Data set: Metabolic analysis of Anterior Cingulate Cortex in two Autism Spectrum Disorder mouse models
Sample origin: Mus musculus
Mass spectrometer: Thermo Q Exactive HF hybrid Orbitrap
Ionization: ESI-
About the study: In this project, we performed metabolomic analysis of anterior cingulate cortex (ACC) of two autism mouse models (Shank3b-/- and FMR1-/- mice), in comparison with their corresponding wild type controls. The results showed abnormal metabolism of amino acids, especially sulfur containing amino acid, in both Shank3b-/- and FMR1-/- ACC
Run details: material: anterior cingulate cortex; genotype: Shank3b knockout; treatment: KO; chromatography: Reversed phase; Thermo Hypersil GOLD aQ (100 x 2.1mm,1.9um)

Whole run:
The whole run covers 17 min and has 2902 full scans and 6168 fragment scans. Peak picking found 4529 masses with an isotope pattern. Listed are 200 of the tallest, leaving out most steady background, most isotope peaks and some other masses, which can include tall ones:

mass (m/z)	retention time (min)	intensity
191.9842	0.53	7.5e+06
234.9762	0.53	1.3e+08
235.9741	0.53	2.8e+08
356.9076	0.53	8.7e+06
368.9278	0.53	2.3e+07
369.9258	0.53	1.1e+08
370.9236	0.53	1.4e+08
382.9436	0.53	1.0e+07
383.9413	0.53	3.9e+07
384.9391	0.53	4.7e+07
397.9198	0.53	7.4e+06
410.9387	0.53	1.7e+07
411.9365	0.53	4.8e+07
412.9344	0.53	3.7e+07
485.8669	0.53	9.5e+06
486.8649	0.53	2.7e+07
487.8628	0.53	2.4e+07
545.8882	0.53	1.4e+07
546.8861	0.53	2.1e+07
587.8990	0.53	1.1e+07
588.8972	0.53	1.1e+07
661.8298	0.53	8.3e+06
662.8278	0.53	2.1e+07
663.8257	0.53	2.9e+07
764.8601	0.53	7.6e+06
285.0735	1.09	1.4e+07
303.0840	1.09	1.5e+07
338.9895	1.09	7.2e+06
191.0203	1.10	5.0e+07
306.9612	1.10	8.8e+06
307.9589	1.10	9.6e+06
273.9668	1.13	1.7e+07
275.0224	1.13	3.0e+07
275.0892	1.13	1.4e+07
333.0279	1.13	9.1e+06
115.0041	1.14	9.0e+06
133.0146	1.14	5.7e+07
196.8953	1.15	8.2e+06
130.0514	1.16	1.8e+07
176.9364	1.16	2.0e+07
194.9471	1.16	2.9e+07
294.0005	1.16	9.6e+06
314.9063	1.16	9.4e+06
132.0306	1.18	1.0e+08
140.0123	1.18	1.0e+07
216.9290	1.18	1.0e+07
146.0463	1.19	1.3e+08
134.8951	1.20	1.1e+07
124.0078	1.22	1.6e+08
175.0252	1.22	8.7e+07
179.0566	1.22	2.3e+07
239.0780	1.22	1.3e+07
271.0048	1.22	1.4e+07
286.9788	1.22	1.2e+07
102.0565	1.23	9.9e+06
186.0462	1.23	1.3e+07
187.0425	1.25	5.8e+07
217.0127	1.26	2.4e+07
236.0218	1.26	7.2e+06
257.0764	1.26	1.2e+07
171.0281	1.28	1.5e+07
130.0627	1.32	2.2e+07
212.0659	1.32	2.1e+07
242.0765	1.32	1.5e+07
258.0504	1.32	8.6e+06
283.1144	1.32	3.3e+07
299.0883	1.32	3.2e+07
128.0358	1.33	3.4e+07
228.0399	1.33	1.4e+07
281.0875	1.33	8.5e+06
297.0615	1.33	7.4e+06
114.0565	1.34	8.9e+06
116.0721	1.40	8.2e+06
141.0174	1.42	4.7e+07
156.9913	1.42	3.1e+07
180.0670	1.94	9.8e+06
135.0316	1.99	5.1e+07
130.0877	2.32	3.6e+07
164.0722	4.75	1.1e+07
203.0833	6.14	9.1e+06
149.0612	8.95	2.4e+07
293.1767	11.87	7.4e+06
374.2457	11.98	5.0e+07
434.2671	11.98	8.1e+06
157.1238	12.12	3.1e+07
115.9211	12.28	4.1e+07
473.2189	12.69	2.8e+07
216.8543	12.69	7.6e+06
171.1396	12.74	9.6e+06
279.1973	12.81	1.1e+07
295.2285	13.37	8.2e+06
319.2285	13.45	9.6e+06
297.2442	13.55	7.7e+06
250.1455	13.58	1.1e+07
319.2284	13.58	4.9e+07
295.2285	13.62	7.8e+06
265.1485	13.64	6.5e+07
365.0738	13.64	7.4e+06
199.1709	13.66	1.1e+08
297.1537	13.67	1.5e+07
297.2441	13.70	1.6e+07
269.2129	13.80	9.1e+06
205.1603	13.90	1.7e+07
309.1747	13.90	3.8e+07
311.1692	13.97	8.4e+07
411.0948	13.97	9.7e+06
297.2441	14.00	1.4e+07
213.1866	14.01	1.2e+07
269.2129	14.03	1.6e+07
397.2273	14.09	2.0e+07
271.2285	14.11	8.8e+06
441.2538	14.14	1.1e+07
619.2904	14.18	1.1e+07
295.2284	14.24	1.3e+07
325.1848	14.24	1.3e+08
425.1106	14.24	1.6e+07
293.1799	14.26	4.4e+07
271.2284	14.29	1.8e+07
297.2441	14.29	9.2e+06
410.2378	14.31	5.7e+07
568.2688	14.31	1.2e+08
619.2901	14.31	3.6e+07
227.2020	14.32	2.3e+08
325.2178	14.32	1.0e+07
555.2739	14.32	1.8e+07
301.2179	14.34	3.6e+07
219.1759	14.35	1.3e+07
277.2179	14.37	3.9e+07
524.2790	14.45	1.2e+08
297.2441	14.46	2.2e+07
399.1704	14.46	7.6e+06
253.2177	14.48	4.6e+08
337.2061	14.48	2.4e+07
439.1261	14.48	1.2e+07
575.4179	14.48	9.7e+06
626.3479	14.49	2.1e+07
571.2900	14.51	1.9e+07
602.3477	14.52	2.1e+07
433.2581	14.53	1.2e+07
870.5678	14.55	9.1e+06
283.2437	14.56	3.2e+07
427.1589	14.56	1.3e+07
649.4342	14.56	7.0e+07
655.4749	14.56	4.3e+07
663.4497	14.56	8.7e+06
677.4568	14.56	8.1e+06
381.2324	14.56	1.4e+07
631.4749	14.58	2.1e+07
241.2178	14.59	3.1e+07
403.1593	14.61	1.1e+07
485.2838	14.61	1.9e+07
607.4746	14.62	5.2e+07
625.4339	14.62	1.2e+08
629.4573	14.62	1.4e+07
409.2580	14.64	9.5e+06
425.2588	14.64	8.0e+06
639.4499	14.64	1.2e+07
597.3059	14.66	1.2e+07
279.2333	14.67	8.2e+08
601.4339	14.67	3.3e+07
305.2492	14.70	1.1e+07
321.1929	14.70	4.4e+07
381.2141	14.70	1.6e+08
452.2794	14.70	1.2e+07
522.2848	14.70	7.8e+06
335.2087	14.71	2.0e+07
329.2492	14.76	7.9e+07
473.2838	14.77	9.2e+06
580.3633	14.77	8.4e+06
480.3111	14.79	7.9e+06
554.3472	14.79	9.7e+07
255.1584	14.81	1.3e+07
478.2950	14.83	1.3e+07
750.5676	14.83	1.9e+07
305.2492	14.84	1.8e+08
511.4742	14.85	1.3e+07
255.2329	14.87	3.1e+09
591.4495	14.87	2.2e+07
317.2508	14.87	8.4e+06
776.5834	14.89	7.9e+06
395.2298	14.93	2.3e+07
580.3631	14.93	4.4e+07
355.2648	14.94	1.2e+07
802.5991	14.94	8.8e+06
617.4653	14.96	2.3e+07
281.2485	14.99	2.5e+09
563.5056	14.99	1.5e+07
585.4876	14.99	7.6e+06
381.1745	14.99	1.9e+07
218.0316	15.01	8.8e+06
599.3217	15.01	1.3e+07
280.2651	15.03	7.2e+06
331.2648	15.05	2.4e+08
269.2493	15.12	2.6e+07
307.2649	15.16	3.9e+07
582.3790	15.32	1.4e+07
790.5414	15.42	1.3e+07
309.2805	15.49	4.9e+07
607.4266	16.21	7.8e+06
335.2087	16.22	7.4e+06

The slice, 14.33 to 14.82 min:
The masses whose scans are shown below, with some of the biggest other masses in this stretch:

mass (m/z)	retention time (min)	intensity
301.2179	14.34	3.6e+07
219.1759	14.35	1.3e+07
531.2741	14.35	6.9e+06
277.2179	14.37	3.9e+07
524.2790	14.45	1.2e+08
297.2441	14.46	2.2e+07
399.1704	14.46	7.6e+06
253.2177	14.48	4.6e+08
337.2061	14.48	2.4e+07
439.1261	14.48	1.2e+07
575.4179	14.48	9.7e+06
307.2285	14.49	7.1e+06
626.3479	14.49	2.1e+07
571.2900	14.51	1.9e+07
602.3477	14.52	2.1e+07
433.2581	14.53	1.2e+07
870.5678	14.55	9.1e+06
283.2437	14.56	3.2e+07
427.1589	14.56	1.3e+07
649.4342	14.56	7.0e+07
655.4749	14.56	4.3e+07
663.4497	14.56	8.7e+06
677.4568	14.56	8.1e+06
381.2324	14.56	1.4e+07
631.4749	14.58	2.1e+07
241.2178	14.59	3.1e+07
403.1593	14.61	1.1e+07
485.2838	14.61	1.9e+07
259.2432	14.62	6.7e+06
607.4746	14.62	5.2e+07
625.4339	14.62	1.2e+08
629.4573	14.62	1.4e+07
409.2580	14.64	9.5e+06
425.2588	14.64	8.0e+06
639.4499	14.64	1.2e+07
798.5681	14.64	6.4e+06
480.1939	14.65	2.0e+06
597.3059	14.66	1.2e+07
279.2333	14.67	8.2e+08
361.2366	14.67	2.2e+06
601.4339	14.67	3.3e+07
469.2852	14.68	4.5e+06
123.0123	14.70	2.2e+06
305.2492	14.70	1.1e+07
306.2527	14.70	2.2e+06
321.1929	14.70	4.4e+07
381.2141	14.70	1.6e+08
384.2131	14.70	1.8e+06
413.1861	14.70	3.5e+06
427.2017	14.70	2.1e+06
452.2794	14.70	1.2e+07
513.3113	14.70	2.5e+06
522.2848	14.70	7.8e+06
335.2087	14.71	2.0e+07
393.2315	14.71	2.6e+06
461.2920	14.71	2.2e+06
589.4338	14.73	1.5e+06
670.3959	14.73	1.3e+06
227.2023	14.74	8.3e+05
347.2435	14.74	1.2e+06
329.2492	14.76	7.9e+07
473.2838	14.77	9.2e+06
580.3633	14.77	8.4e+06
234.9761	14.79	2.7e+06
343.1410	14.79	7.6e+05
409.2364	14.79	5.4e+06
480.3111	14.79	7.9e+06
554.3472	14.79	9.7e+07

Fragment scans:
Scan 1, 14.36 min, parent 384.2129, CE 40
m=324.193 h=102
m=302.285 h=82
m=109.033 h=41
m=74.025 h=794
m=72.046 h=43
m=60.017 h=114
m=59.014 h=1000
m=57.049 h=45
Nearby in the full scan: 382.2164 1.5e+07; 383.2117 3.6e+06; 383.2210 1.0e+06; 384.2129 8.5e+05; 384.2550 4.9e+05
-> No confident match or formula.

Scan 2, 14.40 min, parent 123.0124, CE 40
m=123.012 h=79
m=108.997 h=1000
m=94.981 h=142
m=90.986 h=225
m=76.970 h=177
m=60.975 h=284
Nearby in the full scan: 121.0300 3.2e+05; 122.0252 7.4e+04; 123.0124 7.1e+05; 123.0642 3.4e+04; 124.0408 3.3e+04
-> Tentative composition C3H7O3S-.
Assigned peaks: 60.975 CHOS- | 76.970 CHO2S- | 90.986 C2H3O2S- | 94.981 CH3O3S- | 108.997 C2H5O3S- | 123.012 C3H7O3S- (precursor)

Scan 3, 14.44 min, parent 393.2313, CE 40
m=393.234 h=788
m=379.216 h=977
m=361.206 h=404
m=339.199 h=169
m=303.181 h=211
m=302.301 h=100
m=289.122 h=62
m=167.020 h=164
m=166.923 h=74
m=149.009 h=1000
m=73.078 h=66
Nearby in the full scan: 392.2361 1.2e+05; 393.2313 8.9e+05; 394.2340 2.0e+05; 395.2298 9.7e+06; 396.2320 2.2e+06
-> Mass differences fit CH4O to 361.206, 3 H2O to 339.199.

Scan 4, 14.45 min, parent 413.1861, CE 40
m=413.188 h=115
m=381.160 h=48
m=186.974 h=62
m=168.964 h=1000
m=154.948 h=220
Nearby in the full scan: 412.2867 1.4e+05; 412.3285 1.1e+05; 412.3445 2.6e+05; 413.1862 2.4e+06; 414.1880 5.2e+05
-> Formula candidates: C17H33O9S- 0.15.

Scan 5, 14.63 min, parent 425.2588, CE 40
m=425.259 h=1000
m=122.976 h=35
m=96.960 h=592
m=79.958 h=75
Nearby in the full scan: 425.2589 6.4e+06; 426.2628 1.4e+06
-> [M-H]- of C20H42O7S; a weak lead is 2-[2-(2-tetradecoxyethoxy)ethoxy]ethyl hydrogen sulfate, CCCCCCCCCCCCCCOCCOCCOCCOS(=O)(=O)O or something close to it. Likely class: Organic sulfuric acids and derivatives.
Assigned peaks: 96.960 HO4S- | 122.976 C2H3O4S- | 425.259 C20H41O7S- (precursor)

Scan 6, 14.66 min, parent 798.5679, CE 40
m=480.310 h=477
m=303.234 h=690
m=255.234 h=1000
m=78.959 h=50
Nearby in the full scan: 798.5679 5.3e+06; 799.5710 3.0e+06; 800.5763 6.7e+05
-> Tentative composition C44H81NO9P-. This ion alone may not settle the call.
Assigned peaks: 78.959 O3P- | 255.234 C16H31O2- | 303.234 C20H31O2- | 480.310 C23H47NO7P-

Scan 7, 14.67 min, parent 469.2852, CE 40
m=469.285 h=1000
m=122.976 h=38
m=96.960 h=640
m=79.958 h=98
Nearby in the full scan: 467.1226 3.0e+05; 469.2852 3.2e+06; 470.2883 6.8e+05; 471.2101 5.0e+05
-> [M-H]- of C22H46O8S; a weak lead is CCCCCCCCCCCCCCOCCOCCOCCOCCOS(=O)(=O)O or something close to it. Likely class: Organic sulfuric acids and derivatives.
Assigned peaks: 96.960 HO4S- | 122.976 C2H3O4S- | 469.285 C22H45O8S- (precursor)

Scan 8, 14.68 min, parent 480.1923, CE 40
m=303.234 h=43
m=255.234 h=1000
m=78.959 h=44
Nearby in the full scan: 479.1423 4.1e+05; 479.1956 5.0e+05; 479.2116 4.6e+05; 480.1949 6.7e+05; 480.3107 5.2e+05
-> Formula candidates: C20H36NO8P2- 0.25. The spectrum may be mixed.

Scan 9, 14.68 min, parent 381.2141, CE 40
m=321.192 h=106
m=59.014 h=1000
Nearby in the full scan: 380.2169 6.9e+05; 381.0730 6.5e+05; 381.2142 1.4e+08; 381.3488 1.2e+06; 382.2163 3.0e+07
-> Tentative composition C17H33O9-. This scan alone may not settle the call.
Assigned peaks: 59.014 C2H3O2- | 321.192 C15H29O7-

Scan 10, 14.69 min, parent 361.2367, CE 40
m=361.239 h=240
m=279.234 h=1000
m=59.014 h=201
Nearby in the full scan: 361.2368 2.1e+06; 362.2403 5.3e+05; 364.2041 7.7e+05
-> Tentative composition C20H34NaO4-. This ion alone may not settle the call.
Assigned peaks: 59.014 C2H3O2- | 279.234 C18H31O2- | 361.239 C20H34NaO4- (precursor)

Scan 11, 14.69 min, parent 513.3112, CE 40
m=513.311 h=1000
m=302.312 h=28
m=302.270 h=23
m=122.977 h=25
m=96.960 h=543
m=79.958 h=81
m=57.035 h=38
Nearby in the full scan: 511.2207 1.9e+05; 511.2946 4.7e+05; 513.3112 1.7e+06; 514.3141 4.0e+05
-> [M-H]- of C24H50O9S; a weak lead is CCCCCCCCCCCCCCOCCOCCOCCOCCOCCOS(=O)(=O)O or something close to it. Likely class: Organic sulfuric acids and derivatives.
Possible structures for C24H50O9S [M-H]- (probability): CCCCCCCCCCCCCCOCCOCCOCCOCCOCCOS(=O)(=O)O: 0.26 | CCCCCCCCCCCCOCC(C)OCC(C)OCCOCCOCCOS(=O)(=O)O (in silico): 0.04 | something else: 0.70
Assigned peaks: 57.035 C3H5O- | 96.960 HO4S- | 122.977 C2H3O4S- | 513.311 C24H49O9S- (precursor)

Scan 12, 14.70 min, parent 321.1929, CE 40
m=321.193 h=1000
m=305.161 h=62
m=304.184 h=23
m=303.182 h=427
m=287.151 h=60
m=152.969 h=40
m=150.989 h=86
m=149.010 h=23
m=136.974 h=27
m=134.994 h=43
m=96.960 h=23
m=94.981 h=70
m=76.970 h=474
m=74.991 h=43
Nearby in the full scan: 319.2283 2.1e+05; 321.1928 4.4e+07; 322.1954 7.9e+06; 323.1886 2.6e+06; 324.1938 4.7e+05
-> Comes out with scan 9, which has this ion among its fragments, so it may be a piece broken off in the ion source. Without that clue: Tentative composition C15H29O7-. This ion alone may not settle the call.
Assigned peaks: 134.994 C3H3O6- | 149.010 C4H5O6- | 287.151 C14H23O6- | 303.182 C15H27O6- | 305.161 C14H25O7- | 321.193 C15H29O7- (precursor)

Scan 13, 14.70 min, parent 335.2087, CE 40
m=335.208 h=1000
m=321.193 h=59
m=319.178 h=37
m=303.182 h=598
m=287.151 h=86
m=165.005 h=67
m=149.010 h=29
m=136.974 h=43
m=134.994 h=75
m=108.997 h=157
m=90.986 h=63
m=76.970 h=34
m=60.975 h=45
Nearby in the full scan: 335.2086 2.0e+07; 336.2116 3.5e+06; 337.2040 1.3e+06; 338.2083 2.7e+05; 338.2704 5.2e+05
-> Tentative composition C16H31O7-. This ion alone may not settle the call.
Assigned peaks: 134.994 C3H3O6- | 149.010 C4H5O6- | 165.005 C4H5O7- | 287.151 C14H23O6- | 303.182 C15H27O6- | 319.178 C15H27O7- | 321.193 C15H29O7- | 335.208 C16H31O7- (precursor)

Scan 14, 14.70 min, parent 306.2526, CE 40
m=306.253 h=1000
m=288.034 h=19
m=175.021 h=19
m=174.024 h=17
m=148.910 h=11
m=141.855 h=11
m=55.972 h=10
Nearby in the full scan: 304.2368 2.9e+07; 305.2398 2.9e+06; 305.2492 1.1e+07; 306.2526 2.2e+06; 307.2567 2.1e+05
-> The ion is C20H33O2-. What was isolated is the M+1 isotope of that ion.

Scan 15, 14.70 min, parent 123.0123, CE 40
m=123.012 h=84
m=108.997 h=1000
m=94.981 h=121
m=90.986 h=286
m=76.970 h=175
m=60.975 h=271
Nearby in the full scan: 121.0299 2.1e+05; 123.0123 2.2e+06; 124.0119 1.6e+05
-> Tentative composition C3H7O3S-.
Assigned peaks: 60.975 CHOS- | 76.970 CHO2S- | 90.986 C2H3O2S- | 94.981 CH3O3S- | 108.997 C2H5O3S- | 123.012 C3H7O3S- (precursor)

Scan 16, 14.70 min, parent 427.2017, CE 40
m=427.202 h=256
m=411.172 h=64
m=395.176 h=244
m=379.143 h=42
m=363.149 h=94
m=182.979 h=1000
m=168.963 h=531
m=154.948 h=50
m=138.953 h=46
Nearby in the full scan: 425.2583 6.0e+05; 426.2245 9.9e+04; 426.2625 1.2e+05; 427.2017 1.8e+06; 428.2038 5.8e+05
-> Formula candidates: C18H35O9S- 0.34. Mass differences fit CH4O to 395.176.

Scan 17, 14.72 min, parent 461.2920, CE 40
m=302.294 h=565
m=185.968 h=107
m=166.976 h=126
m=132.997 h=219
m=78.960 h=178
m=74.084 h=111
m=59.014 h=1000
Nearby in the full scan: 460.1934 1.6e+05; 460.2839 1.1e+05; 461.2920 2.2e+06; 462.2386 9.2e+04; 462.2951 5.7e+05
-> Tentative composition C27H41O6-. This scan alone may not settle the call. Much of the strong signal is not assigned to this ion.

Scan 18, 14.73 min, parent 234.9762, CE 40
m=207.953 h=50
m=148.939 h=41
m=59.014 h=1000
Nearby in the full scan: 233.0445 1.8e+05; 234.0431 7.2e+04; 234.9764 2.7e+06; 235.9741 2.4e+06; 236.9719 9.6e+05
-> Formula candidates: C6H4ClN2O6- 0.10.

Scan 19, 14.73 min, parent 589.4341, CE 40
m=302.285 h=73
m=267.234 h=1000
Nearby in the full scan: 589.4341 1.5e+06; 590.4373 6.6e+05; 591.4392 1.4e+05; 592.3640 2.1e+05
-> Formula candidates: C33H57N4O5- 0.11.

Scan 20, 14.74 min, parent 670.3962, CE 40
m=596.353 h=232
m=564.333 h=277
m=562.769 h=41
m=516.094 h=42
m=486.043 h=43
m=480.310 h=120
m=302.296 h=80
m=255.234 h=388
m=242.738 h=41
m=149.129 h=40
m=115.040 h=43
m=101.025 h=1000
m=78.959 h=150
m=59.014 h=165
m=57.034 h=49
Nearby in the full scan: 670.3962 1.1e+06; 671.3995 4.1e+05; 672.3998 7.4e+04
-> Not annotated.

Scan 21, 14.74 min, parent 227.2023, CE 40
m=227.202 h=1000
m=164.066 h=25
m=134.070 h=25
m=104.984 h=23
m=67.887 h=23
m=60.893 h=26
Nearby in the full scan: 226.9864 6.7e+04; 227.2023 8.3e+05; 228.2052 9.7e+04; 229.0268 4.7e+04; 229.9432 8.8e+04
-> The ion is C14H27O2-.

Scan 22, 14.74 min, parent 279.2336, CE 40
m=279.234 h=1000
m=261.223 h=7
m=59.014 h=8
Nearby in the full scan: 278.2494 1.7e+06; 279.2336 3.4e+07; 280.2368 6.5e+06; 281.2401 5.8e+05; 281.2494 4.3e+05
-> Probably FA 18:2, C18H32O2, as [M-H]-.
Assigned peaks: 59.014 C2H3O2- | 261.223 C18H29O- | 279.234 C18H31O2- (precursor)

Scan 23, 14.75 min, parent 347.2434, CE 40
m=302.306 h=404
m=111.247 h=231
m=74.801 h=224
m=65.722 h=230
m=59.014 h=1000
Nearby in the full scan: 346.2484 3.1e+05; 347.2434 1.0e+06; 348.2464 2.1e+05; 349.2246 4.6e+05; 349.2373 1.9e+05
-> Tentative composition C18H35O6-. This scan alone may not settle the call.

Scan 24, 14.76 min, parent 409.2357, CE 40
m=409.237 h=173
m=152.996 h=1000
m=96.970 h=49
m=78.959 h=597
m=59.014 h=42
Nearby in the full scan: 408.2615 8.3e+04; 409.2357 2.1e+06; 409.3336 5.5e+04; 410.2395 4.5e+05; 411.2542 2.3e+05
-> Probably LPA 16:0, C19H39O7P, as [M-H]-.
Assigned peaks: 59.014 C2H3O2- | 78.959 O3P- | 96.970 H2O4P- | 152.996 C3H6O5P- | 409.237 C19H38O7P- (precursor)

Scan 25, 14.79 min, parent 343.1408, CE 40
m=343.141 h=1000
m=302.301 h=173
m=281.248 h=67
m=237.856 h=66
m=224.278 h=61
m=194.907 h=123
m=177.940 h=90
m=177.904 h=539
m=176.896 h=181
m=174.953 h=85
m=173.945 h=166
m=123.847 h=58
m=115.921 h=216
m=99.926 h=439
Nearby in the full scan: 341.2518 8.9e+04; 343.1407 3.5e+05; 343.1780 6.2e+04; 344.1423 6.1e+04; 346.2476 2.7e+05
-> Likely metal adduct ion.

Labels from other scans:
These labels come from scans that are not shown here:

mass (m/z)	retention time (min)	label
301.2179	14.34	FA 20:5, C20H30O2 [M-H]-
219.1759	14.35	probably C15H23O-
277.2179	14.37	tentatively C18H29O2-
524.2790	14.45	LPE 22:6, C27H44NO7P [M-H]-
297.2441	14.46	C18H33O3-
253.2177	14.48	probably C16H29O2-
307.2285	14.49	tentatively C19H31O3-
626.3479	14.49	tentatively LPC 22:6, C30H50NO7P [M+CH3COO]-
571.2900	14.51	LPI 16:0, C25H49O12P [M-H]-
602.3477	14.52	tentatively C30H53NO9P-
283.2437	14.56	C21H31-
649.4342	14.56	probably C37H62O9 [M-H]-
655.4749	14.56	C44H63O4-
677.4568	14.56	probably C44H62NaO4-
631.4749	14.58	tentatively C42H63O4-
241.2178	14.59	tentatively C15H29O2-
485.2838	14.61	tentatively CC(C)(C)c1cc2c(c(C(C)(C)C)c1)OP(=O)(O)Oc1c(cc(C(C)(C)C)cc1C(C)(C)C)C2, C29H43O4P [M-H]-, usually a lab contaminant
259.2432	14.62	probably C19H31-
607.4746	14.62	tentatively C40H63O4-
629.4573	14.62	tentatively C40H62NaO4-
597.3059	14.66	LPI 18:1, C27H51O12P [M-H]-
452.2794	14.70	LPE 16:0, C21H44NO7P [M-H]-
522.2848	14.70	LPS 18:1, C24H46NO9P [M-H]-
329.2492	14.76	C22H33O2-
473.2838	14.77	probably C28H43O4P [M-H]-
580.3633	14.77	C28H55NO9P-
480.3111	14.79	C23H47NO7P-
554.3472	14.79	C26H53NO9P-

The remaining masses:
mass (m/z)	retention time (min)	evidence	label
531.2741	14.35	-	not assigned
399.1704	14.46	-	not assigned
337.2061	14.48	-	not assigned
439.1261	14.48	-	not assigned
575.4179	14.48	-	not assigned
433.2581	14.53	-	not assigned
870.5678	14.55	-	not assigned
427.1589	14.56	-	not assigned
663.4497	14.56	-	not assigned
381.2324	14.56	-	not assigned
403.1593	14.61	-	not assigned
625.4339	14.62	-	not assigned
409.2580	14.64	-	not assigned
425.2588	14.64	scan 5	tentatively 2-[2-(2-tetradecoxyethoxy)ethoxy]ethyl hydrogen sulfate or an isomer, C20H42O7S [M-H]-, usually a lab contaminant
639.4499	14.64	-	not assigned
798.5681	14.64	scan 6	tentatively C44H81NO9P-
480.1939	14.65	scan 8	not assigned
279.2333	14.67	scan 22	likely FA 18:2, C18H32O2 [M-H]-
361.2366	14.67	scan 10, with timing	probably [M-H+CH3COONa]- of the molecule that gives 279.2333 (likely FA 18:2)
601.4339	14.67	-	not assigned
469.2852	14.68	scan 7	tentatively CCCCCCCCCCCCCCOCCOCCOCCOCCOS(=O)(=O)O or an isomer, C22H46O8S [M-H]-, usually a lab contaminant
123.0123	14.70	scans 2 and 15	tentatively C3H7O3S-
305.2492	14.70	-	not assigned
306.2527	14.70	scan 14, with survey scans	probably an isotope peak of 305.2492
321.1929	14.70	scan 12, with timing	C15H29O7-, probably an in-source fragment of the molecule that gives 381.2141 (tentatively C17H33O9-)
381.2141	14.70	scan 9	tentatively C17H33O9-
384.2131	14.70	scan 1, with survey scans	probably an isotope peak of 381.2141
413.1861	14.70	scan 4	not assigned
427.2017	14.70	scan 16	not assigned
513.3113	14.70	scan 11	tentatively CCCCCCCCCCCCCCOCCOCCOCCOCCOCCOS(=O)(=O)O or an isomer, C24H50O9S [M-H]-, usually a lab contaminant
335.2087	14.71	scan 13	tentatively C16H31O7-
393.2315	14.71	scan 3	not assigned
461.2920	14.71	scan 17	tentatively C27H41O6- (the spectrum may be mixed)
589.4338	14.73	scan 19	not assigned
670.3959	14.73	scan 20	not assigned
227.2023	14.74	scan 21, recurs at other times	probably C14H27O2- (perhaps background, or a peak's tail)
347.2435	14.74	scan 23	tentatively C18H35O6-
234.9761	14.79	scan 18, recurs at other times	not assigned (perhaps background, or a peak's tail)
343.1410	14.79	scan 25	probably a metal adduct ion
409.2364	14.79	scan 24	likely LPA 16:0, C19H39O7P [M-H]-

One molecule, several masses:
- At 14.67 min, 2 masses probably come from one molecule, likely FA 18:2 (C18H32O2): 279.2333 [M-H]- and 361.2366 [M-H+CH3COONa]-.